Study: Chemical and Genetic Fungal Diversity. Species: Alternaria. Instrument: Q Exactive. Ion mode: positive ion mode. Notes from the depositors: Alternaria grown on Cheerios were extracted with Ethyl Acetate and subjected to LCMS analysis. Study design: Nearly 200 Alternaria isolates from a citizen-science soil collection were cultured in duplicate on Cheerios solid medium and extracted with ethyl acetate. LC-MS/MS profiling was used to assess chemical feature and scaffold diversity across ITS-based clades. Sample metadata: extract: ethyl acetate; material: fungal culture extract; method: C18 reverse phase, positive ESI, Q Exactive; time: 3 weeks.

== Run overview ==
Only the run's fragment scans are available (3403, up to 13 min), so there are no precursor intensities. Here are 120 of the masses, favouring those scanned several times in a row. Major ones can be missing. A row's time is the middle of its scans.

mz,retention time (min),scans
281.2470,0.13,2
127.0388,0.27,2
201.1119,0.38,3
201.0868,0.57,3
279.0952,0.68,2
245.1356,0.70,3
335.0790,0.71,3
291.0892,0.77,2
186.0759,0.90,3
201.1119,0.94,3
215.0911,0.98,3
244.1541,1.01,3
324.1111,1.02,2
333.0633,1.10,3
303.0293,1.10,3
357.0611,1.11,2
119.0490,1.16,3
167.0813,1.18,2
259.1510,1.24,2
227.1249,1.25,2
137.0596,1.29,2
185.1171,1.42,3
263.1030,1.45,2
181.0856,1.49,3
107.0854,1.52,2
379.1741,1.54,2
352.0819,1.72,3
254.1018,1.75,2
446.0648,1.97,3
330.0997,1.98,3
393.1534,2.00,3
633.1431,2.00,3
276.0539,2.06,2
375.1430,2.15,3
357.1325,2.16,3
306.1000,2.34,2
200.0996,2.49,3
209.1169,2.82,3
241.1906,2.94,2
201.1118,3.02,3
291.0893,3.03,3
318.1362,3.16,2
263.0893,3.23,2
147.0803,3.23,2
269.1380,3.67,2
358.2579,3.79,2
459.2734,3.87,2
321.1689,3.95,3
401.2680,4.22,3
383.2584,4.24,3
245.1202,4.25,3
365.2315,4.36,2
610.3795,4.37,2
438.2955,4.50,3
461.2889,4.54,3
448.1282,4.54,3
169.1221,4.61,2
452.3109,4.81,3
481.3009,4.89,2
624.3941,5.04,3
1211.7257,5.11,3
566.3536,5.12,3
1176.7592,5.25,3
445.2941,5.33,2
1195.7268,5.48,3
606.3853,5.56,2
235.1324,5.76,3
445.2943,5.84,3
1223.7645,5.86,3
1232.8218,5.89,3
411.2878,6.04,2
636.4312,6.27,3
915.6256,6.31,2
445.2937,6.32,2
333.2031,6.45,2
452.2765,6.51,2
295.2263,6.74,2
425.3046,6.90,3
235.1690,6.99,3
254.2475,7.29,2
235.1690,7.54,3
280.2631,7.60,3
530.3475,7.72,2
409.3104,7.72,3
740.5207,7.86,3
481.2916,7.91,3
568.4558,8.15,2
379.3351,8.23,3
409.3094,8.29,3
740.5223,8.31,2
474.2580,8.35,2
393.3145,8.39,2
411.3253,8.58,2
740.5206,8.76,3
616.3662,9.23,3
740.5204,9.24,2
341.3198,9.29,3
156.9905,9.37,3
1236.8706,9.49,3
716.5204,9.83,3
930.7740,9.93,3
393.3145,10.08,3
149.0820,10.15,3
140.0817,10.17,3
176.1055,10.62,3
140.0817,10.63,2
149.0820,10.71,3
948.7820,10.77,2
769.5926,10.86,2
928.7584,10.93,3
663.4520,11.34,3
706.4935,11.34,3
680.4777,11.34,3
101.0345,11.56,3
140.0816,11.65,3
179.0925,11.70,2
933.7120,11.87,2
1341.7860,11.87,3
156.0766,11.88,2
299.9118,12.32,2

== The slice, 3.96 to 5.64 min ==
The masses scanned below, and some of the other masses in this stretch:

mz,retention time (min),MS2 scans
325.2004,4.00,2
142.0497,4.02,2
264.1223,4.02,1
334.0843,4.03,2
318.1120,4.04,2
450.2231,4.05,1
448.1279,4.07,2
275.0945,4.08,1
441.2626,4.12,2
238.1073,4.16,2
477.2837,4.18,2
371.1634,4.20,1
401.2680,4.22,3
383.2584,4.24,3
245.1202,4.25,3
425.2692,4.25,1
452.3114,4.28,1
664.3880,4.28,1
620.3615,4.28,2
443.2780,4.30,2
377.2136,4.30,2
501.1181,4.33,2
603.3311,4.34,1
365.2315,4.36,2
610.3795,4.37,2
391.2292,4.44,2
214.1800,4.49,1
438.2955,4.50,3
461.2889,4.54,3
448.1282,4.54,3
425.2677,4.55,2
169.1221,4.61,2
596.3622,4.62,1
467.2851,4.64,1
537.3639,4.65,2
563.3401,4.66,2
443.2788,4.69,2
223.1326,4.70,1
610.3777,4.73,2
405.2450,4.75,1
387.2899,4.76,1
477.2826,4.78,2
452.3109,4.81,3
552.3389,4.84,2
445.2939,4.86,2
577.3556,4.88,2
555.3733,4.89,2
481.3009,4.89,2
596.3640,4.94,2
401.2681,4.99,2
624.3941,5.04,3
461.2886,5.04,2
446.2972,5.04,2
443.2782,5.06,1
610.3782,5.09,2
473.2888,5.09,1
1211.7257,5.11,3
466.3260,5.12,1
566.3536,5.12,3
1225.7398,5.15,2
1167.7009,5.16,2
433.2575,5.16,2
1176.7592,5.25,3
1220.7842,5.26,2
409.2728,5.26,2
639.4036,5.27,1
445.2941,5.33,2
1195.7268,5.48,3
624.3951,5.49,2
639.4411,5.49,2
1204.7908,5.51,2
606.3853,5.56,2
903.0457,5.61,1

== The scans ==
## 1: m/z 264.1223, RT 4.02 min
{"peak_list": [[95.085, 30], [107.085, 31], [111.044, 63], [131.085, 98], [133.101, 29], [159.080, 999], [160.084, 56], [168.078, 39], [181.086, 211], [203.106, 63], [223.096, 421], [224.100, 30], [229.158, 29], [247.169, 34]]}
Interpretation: Composition C14H18NO4+; not identified further. (p = 0.98).
Annotated peaks: 111.044 C6H7O2+; 131.085 C10H11+; 159.080 C11H11O+; 181.086 C10H13O3+; 203.106 C13H15O2+; 223.096 C12H15O4+

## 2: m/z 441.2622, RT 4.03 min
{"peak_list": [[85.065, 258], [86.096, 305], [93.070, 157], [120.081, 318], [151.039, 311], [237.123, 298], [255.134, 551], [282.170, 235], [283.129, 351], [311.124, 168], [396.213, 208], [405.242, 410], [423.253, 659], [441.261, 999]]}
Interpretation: Precursor loses H2O to 423.253, 2 H2O to 405.242. By mass alone: 120.081 C8H10N+, 93.070 C7H9+, 86.096 C5H12N+, 85.065 C5H9O+. Commonly read as 120.081 (phenylalanine immonium), 86.096 (leucine or isoleucine immonium), though other structures fit. Candidate ion formulas, none certain: C22H38ClN4O3+, score 0.09. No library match.

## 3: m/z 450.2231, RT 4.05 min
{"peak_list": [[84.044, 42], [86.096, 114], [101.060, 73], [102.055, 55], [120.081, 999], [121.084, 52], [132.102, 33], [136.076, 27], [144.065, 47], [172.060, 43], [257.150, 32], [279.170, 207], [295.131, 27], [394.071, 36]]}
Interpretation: Likely formula C22H31N3O7 ([M+H]+, ion C22H32N3O7+). (p = 1.00). Class: Polypeptides.
Annotated peaks: 84.044 C4H6NO+; 86.096 C5H12N+; 101.060 C5H9O2+; 102.055 C4H8NO2+; 120.081 C8H10N+; 144.065 C6H10NO3+; 172.060 C7H10NO4+; 279.170 C15H23N2O3+

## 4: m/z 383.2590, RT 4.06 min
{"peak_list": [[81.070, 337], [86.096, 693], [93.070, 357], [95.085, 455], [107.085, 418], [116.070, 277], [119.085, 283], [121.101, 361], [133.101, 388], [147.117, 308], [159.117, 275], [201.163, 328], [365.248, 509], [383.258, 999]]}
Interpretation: Precursor loses H2O to 365.248. By mass alone: 159.117 C12H15+, 147.117 C11H15+, 133.101 C10H13+, 121.101 C9H13+, 119.085 C9H11+, 116.070 C5H10NO2+, 107.085 C8H11+, 95.085 C7H11+, 93.070 C7H9+, 86.096 C5H12N+, 81.070 C6H9+. Commonly read as 86.096 (leucine or isoleucine immonium), though other structures fit. Formula: undetermined. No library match.

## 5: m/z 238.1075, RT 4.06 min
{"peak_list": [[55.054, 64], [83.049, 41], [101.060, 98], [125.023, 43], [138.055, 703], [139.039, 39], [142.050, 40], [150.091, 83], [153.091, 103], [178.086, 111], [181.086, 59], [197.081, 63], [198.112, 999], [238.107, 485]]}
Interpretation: Likely formula C12H16NO4 ([M]+, ion C12H16NO4+). (p = 0.78).
Annotated peaks: 55.054 C4H7+; 83.049 C5H7O+; 101.060 C5H9O2+; 125.023 C6H5O3+; 138.055 C7H8NO2+; 150.091 C9H12NO+; 153.091 C9H13O2+; 178.086 C10H12NO2+; 181.086 C10H13O3+; 197.081 C10H13O4+; 238.107 C12H16NO4+ precursor
Ranked candidates for C12H16NO4 [M]+: COC(=O)c1ccc[n+](CCCCC(=O)O)c1 (in silico), p=12%; something else, p=88%

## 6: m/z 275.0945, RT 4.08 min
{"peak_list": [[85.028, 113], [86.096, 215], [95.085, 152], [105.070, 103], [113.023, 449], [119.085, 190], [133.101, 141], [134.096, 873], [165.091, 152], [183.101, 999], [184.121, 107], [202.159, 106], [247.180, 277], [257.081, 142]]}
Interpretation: By mass alone: 134.096 C9H12N+, 133.101 C10H13+, 119.085 C9H11+, 113.023 C5H5O3+, 105.070 C8H9+, 95.085 C7H11+, 85.028 C4H5O2+. Formula: undetermined. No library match.

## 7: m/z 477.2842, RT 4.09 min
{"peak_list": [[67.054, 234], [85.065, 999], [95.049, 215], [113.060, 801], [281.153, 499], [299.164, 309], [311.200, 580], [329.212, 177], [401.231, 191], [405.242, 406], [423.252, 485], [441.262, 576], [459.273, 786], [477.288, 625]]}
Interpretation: Precursor loses H2O to 459.273, 2 H2O to 441.262, 3 H2O to 423.252. By mass alone: 113.060 C6H9O2+, 95.049 C6H7O+, 85.065 C5H9O+, 67.054 C5H7+. Formula: undetermined. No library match.

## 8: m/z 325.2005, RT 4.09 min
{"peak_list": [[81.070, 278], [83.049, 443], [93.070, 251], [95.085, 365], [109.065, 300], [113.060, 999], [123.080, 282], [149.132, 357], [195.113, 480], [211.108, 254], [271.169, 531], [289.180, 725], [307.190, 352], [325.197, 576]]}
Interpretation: Precursor loses H2O to 307.190, 2 H2O to 289.180, 3 H2O to 271.169. By mass alone: 149.132 C11H17+, 123.080 C8H11O+, 113.060 C6H9O2+, 109.065 C7H9O+, 95.085 C7H11+, 93.070 C7H9+, 83.049 C5H7O+, 81.070 C6H9+. Formula: undetermined. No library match.

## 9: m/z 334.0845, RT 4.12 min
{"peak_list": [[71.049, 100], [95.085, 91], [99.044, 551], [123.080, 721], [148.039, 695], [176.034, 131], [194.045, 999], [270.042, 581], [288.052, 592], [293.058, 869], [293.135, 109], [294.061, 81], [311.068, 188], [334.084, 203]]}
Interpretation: By mass alone: 123.080 C8H11O+, 99.044 C5H7O2+, 95.085 C7H11+, 71.049 C4H7O+. Formula: undetermined. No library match.

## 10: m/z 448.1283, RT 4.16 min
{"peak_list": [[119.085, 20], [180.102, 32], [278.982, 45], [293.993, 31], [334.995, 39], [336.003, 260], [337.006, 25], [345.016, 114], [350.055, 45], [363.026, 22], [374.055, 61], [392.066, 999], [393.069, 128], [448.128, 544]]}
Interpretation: Reads as metal adduct ion. (p = 0.50)

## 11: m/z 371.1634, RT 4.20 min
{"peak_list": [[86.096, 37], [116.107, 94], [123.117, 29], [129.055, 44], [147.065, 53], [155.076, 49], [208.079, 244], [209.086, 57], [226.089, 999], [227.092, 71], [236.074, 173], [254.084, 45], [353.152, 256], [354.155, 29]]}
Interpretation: Precursor loses H2O to 353.152. By mass alone: 147.065 C6H11O4+, 116.107 C6H14NO+. Candidate ion formulas, none certain: C17H27N2O5S+, score 0.39. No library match.

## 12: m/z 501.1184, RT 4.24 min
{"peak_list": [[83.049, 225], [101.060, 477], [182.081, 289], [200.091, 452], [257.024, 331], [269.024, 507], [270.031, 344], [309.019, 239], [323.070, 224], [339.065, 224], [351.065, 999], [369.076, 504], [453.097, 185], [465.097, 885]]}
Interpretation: Best ion formula, uncertain: C28H21O9+. Possibly formed in the source. (p = 0.80).
Annotated peaks: 83.049 C5H7O+; 101.060 C5H9O2+; 369.076 C23H13O5+; 453.097 C27H17O7+; 465.097 C28H17O7+

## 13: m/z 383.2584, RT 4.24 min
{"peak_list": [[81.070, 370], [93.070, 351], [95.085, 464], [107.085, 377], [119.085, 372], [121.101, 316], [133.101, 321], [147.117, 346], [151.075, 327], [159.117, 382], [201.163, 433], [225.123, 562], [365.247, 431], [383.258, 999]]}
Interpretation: Precursor loses H2O to 365.247. By mass alone: 159.117 C12H15+, 151.075 C9H11O2+, 147.117 C11H15+, 133.101 C10H13+, 121.101 C9H13+, 119.085 C9H11+, 107.085 C8H11+, 95.085 C7H11+, 93.070 C7H9+, 81.070 C6H9+. Formula: undetermined. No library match.

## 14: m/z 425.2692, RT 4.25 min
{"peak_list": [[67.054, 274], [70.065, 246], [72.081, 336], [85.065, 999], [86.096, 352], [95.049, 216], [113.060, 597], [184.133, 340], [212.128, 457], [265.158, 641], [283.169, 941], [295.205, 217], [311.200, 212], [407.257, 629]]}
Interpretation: By mass alone: 113.060 C6H9O2+, 95.049 C6H7O+, 86.096 C5H12N+, 85.065 C5H9O+, 72.081 C4H10N+, 70.065 C4H8N+, 67.054 C5H7+. Commonly read as 86.096 (leucine or isoleucine immonium), 70.065 (proline immonium), though other structures fit. Formula: undetermined. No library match.

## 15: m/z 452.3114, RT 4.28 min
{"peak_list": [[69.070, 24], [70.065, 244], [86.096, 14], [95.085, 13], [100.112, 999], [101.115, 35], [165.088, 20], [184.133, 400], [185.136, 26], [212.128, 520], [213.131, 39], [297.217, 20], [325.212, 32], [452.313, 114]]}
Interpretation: Likely formula C24H41N3O5 ([M+H]+, ion C24H42N3O5+). (p = 0.81). Class: Peptidomimetics.
Annotated peaks: 70.065 C4H8N+; 100.112 C6H14N+; 184.133 C10H18NO2+; 212.128 C11H18NO3+; 452.313 C24H42N3O5+ precursor

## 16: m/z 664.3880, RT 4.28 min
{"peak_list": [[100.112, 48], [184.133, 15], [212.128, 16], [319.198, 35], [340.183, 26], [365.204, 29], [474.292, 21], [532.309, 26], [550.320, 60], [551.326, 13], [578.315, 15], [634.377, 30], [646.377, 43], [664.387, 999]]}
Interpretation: Best ion formula, uncertain: C31H55N5NaO9+. (p = 0.83). Class: Peptidomimetics.
Annotated peaks: 100.112 C6H14N+; 184.133 C10H18NO2+; 212.128 C11H18NO3+; 319.198 C16H28N2NaO3+; 365.204 C17H30N2NaO5+; 532.309 C25H43N5NaO6+; 550.320 C25H45N5NaO7+; 578.315 C26H45N5NaO8+; 634.377 C30H53N5NaO8+; 646.377 C31H53N5NaO8+; 664.387 C31H55N5NaO9+ precursor
Ranked candidates for C31H55N5O9 [M+Na]+: Stephensiolide D, CCCCCCCCCC(=O)NC1C(=O)NC(CO)C(=O)NC(CO)C(=O)NC(C(C)C)C(=O)NC(C(C)CC)C(=O)OC1C, p=8%; CCCCCCC1OC(=O)CN=C(O)C(C(C)O)N=C(O)C(CO)N=C(O)C(C(C)C)N=C(O)C(CC(C)C)N(C)C(=O)C1C, p=4%; something else, p=88%

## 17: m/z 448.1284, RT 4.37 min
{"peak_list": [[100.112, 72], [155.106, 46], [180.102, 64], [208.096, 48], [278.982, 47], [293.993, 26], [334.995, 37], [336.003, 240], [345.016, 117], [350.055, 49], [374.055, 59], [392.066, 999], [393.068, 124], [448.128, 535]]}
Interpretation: Reads as metal adduct ion. (p = 0.50)

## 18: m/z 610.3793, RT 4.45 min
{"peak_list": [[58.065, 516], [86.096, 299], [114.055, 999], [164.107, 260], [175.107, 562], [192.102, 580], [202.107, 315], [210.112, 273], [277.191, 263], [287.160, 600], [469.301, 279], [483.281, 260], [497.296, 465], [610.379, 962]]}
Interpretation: [M+H]+ of C30H51N5O8; a weak lead is Hydroxydestruxin B, CCC(C)C1NC(=O)C2CCCN2C(=O)C(CC(C)(C)O)OC(=O)CCNC(=O)C(C)N(C)C(=O)C(C(C)C)N(C)C1=O or something close to it. (p = 0.52). Class: Peptidomimetics.
Annotated peaks: 58.065 C3H8N+; 86.096 C5H12N+; 114.055 C5H8NO2+; 164.107 C10H14NO+; 175.107 C7H15N2O3+; 192.102 C11H14NO2+; 202.107 C9H16NO4+; 210.112 C11H16NO3+; 277.191 C16H25N2O2+; 287.160 C13H23N2O5+; 469.301 C23H41N4O6+; 483.281 C23H39N4O7+; 497.296 C24H41N4O7+; 610.379 C30H52N5O8+ precursor
Ranked candidates for C30H51N5O8 [M+H]+: Hydroxydestruxin B, CCC(C)C1NC(=O)C2CCCN2C(=O)C(CC(C)(C)O)OC(=O)CCNC(=O)C(C)N(C)C(=O)C(C(C)C)N(C)C1=O, p=26%; something else, p=74%

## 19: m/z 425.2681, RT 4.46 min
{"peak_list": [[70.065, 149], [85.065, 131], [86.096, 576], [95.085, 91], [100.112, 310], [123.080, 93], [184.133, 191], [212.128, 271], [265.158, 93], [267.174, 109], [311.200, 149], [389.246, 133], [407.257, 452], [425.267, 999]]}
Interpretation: Precursor loses H2O to 407.257, 2 H2O to 389.246. By mass alone: 123.080 C8H11O+, 100.112 C6H14N+, 95.085 C7H11+, 86.096 C5H12N+, 85.065 C5H9O+, 70.065 C4H8N+. Commonly read as 86.096 (leucine or isoleucine immonium), 70.065 (proline immonium), though other structures fit. Formula: undetermined. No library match.

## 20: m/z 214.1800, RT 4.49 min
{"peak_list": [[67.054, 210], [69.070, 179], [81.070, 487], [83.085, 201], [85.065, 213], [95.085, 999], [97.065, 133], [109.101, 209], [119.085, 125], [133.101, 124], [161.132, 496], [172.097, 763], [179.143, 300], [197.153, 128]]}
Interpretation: Composition C12H24NO2+; not identified further. (p = 0.99).
Annotated peaks: 67.054 C5H7+; 69.070 C5H9+; 81.070 C6H9+; 83.085 C6H11+; 85.065 C5H9O+; 95.085 C7H11+; 97.065 C6H9O+; 109.101 C8H13+; 119.085 C9H11+; 133.101 C10H13+; 161.132 C12H17+; 179.143 C12H19O+; 197.153 C12H21O2+

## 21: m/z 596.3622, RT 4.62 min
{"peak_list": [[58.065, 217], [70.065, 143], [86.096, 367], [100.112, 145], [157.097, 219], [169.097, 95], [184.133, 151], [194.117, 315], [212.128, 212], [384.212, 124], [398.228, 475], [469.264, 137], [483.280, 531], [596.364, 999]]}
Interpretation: [M+H]+ of C29H49N5O8; probably Destruxin F, CCC(C)C1NC(=O)C2CCCN2C(=O)C(CC(C)O)OC(=O)CCNC(=O)C(C)N(C)C(=O)C(C(C)C)N(C)C1=O or a near isomer. (p = 0.78). Class: Peptidomimetics.
Annotated peaks: 58.065 C3H8N+; 70.065 C4H8N+; 86.096 C5H12N+; 100.112 C6H14N+; 157.097 C7H13N2O2+; 169.097 C8H13N2O2+; 184.133 C10H18NO2+; 194.117 C11H16NO2+; 212.128 C11H18NO3+; 384.212 C18H30N3O6+; 398.228 C19H32N3O6+; 469.264 C22H37N4O7+; 483.280 C23H39N4O7+; 596.364 C29H50N5O8+ precursor

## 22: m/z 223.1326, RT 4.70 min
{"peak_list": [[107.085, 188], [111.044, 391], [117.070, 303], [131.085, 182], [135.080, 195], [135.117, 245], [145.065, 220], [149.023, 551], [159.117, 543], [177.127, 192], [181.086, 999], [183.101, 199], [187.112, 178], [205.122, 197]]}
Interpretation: Likely formula C13H18O3 ([M+H]+, ion C13H19O3+). (p = 0.74).
Annotated peaks: 107.085 C8H11+; 111.044 C6H7O2+; 117.070 C9H9+; 131.085 C10H11+; 135.080 C9H11O+; 135.117 C10H15+; 145.065 C10H9O+; 159.117 C12H15+; 177.127 C12H17O+; 181.086 C10H13O3+; 183.101 C10H15O3+; 187.112 C13H15O+; 205.122 C13H17O2+

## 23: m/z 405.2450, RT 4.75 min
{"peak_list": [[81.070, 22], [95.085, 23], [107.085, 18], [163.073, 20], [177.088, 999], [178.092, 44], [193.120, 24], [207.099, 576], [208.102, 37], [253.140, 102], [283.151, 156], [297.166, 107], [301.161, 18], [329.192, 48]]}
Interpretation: Composition C16H33N6O6+; not identified further. (p = 0.94). Class: Organonitrogen compounds.
Annotated peaks: 177.088 C7H9N6+; 207.099 C8H11N6O+; 329.192 C13H25N6O4+

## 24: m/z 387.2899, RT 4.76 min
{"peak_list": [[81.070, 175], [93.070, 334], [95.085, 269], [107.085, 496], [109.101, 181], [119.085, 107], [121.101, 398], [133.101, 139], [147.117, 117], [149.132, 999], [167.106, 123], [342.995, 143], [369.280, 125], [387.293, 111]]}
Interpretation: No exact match. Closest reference: Lithocholic acid, CC(CCC(=O)O)C1CCC2C3CCC4CC(O)CCC4(C)C3CCC12C ([M+H-H2O]+ 359.2945), shifted by +27.9949 (+CO). Ion formula C25H39O3+. The formula is firmer than the structure.
Annotated peaks: 81.070 C6H9+; 93.070 C7H9+; 95.085 C7H11+; 107.085 C8H11+; 109.101 C8H13+; 119.085 C9H11+; 121.101 C9H13+; 133.101 C10H13+; 147.117 C11H15+; 149.132 C11H17+; 167.106 C10H15O2+; 387.293 C25H39O3+ precursor

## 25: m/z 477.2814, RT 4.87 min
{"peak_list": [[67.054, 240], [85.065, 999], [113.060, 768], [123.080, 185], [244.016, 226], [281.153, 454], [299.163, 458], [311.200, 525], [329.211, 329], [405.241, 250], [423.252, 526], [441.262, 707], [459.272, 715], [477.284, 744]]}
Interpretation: Likely formula C27H40O7 ([M+H]+, ion C27H41O7+). (p = 0.78).
Annotated peaks: 67.054 C5H7+; 85.065 C5H9O+; 113.060 C6H9O2+; 123.080 C8H11O+; 299.163 C19H23O3+; 311.200 C21H27O2+; 329.211 C21H29O3+; 405.241 C27H33O3+; 423.252 C27H35O4+; 441.262 C27H37O5+; 477.284 C27H41O7+ precursor

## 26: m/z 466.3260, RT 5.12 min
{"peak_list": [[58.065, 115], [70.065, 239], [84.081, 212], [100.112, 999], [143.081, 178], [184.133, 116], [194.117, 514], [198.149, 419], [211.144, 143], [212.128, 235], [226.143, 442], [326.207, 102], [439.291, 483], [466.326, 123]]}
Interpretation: By mass alone: 143.081 C6H11N2O2+, 100.112 C6H14N+, 84.081 C5H10N+, 70.065 C4H8N+, 58.065 C3H8N+. Commonly read as 84.081 (lysine or pipecolate immonium), 70.065 (proline immonium), though other structures fit. Formula: undetermined. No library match.

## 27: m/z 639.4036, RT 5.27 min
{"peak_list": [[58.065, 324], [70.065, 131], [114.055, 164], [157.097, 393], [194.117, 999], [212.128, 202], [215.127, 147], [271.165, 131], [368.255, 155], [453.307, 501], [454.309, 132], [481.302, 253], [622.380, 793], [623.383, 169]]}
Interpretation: By mass alone: 157.097 C7H13N2O2+, 114.055 C5H8NO2+, 70.065 C4H8N+, 58.065 C3H8N+. Candidate ion formulas, none certain: C29H56N6NaO8+, score 0.30. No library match.

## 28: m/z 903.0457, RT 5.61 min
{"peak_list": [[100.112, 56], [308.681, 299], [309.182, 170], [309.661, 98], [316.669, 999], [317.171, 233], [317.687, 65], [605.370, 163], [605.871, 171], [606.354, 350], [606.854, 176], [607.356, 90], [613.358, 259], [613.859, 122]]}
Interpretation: By mass alone: 100.112 C6H14N+. Formula: undetermined. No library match.

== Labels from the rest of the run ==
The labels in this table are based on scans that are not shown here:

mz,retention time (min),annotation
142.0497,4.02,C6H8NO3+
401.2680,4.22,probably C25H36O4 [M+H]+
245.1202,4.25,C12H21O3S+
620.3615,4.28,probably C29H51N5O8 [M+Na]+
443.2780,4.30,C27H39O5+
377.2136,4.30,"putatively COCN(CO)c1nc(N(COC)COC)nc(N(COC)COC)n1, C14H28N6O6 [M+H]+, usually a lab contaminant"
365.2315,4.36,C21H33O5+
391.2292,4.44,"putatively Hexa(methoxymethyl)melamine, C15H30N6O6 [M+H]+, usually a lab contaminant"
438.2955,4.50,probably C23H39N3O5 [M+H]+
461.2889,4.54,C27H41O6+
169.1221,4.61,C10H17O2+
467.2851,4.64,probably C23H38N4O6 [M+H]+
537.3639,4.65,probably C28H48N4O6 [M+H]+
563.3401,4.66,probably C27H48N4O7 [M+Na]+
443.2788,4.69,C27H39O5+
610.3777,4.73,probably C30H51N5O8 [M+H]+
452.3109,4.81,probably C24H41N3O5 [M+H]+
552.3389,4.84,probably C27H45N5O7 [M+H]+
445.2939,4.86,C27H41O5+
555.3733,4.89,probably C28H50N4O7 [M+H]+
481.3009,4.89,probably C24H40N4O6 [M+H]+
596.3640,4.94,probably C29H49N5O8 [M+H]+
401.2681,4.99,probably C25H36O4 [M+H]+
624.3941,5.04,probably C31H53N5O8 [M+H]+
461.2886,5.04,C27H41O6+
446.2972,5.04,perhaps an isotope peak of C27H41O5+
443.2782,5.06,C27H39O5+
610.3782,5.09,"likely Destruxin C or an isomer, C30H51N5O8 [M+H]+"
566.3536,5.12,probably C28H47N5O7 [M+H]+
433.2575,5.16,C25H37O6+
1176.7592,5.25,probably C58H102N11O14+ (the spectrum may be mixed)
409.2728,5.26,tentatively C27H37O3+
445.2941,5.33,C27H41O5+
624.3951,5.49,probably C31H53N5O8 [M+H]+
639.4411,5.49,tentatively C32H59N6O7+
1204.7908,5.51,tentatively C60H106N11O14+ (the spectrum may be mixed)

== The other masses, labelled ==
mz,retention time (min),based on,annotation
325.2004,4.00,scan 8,unknown
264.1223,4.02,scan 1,C14H18NO4+
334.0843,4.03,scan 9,unknown
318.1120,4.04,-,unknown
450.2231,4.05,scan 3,probably C22H31N3O7 [M+H]+
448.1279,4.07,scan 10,probably a metal adduct ion
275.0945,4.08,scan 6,unknown
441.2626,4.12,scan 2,unknown
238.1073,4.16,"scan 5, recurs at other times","probably C12H16NO4 [M]+ (perhaps background, or a peak's tail)"
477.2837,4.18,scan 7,unknown
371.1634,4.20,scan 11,unknown
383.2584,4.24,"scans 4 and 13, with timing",probably [M+H-H2O]+ of the molecule that gives 401.2680 (C25H36O4)
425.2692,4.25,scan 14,unknown
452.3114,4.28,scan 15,probably C24H41N3O5 [M+H]+
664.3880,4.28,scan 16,tentatively C31H55N5NaO9+
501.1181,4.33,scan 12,tentatively C28H21O9+
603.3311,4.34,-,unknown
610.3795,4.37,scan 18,"tentatively Hydroxydestruxin B or an isomer, C30H51N5O8 [M+H]+"
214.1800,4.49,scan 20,C12H24NO2+
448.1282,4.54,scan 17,probably a metal adduct ion
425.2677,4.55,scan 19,unknown
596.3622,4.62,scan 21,"likely Destruxin F or an isomer, C29H49N5O8 [M+H]+"
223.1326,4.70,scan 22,probably C13H18O3 [M+H]+
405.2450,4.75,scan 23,C16H33N6O6+
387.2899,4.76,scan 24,C25H39O3+
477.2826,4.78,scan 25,probably C27H40O7 [M+H]+
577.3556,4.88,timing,probably [M+Na]+ of the molecule that gives 555.3733 (C28H50N4O7)
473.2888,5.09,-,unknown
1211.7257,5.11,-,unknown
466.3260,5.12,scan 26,unknown
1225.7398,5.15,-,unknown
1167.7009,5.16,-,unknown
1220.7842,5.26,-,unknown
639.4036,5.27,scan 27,unknown
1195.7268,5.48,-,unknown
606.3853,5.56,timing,probably [M+H-H2O]+ of the molecule that gives 624.3951 (C31H53N5O8)
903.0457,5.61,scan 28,unknown

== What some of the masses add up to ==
- At 4.22 min, 2 masses probably come from one molecule, C25H36O4: 401.2680 [M+H]+ and 383.2584 [M+H-H2O]+.
- At 4.89 min, 2 masses probably come from one molecule, C28H50N4O7: 555.3733 [M+H]+ and 577.3556 [M+Na]+.
- At 5.49 min, 2 masses probably come from one molecule, C31H53N5O8: 624.3951 [M+H]+ and 606.3853 [M+H-H2O]+.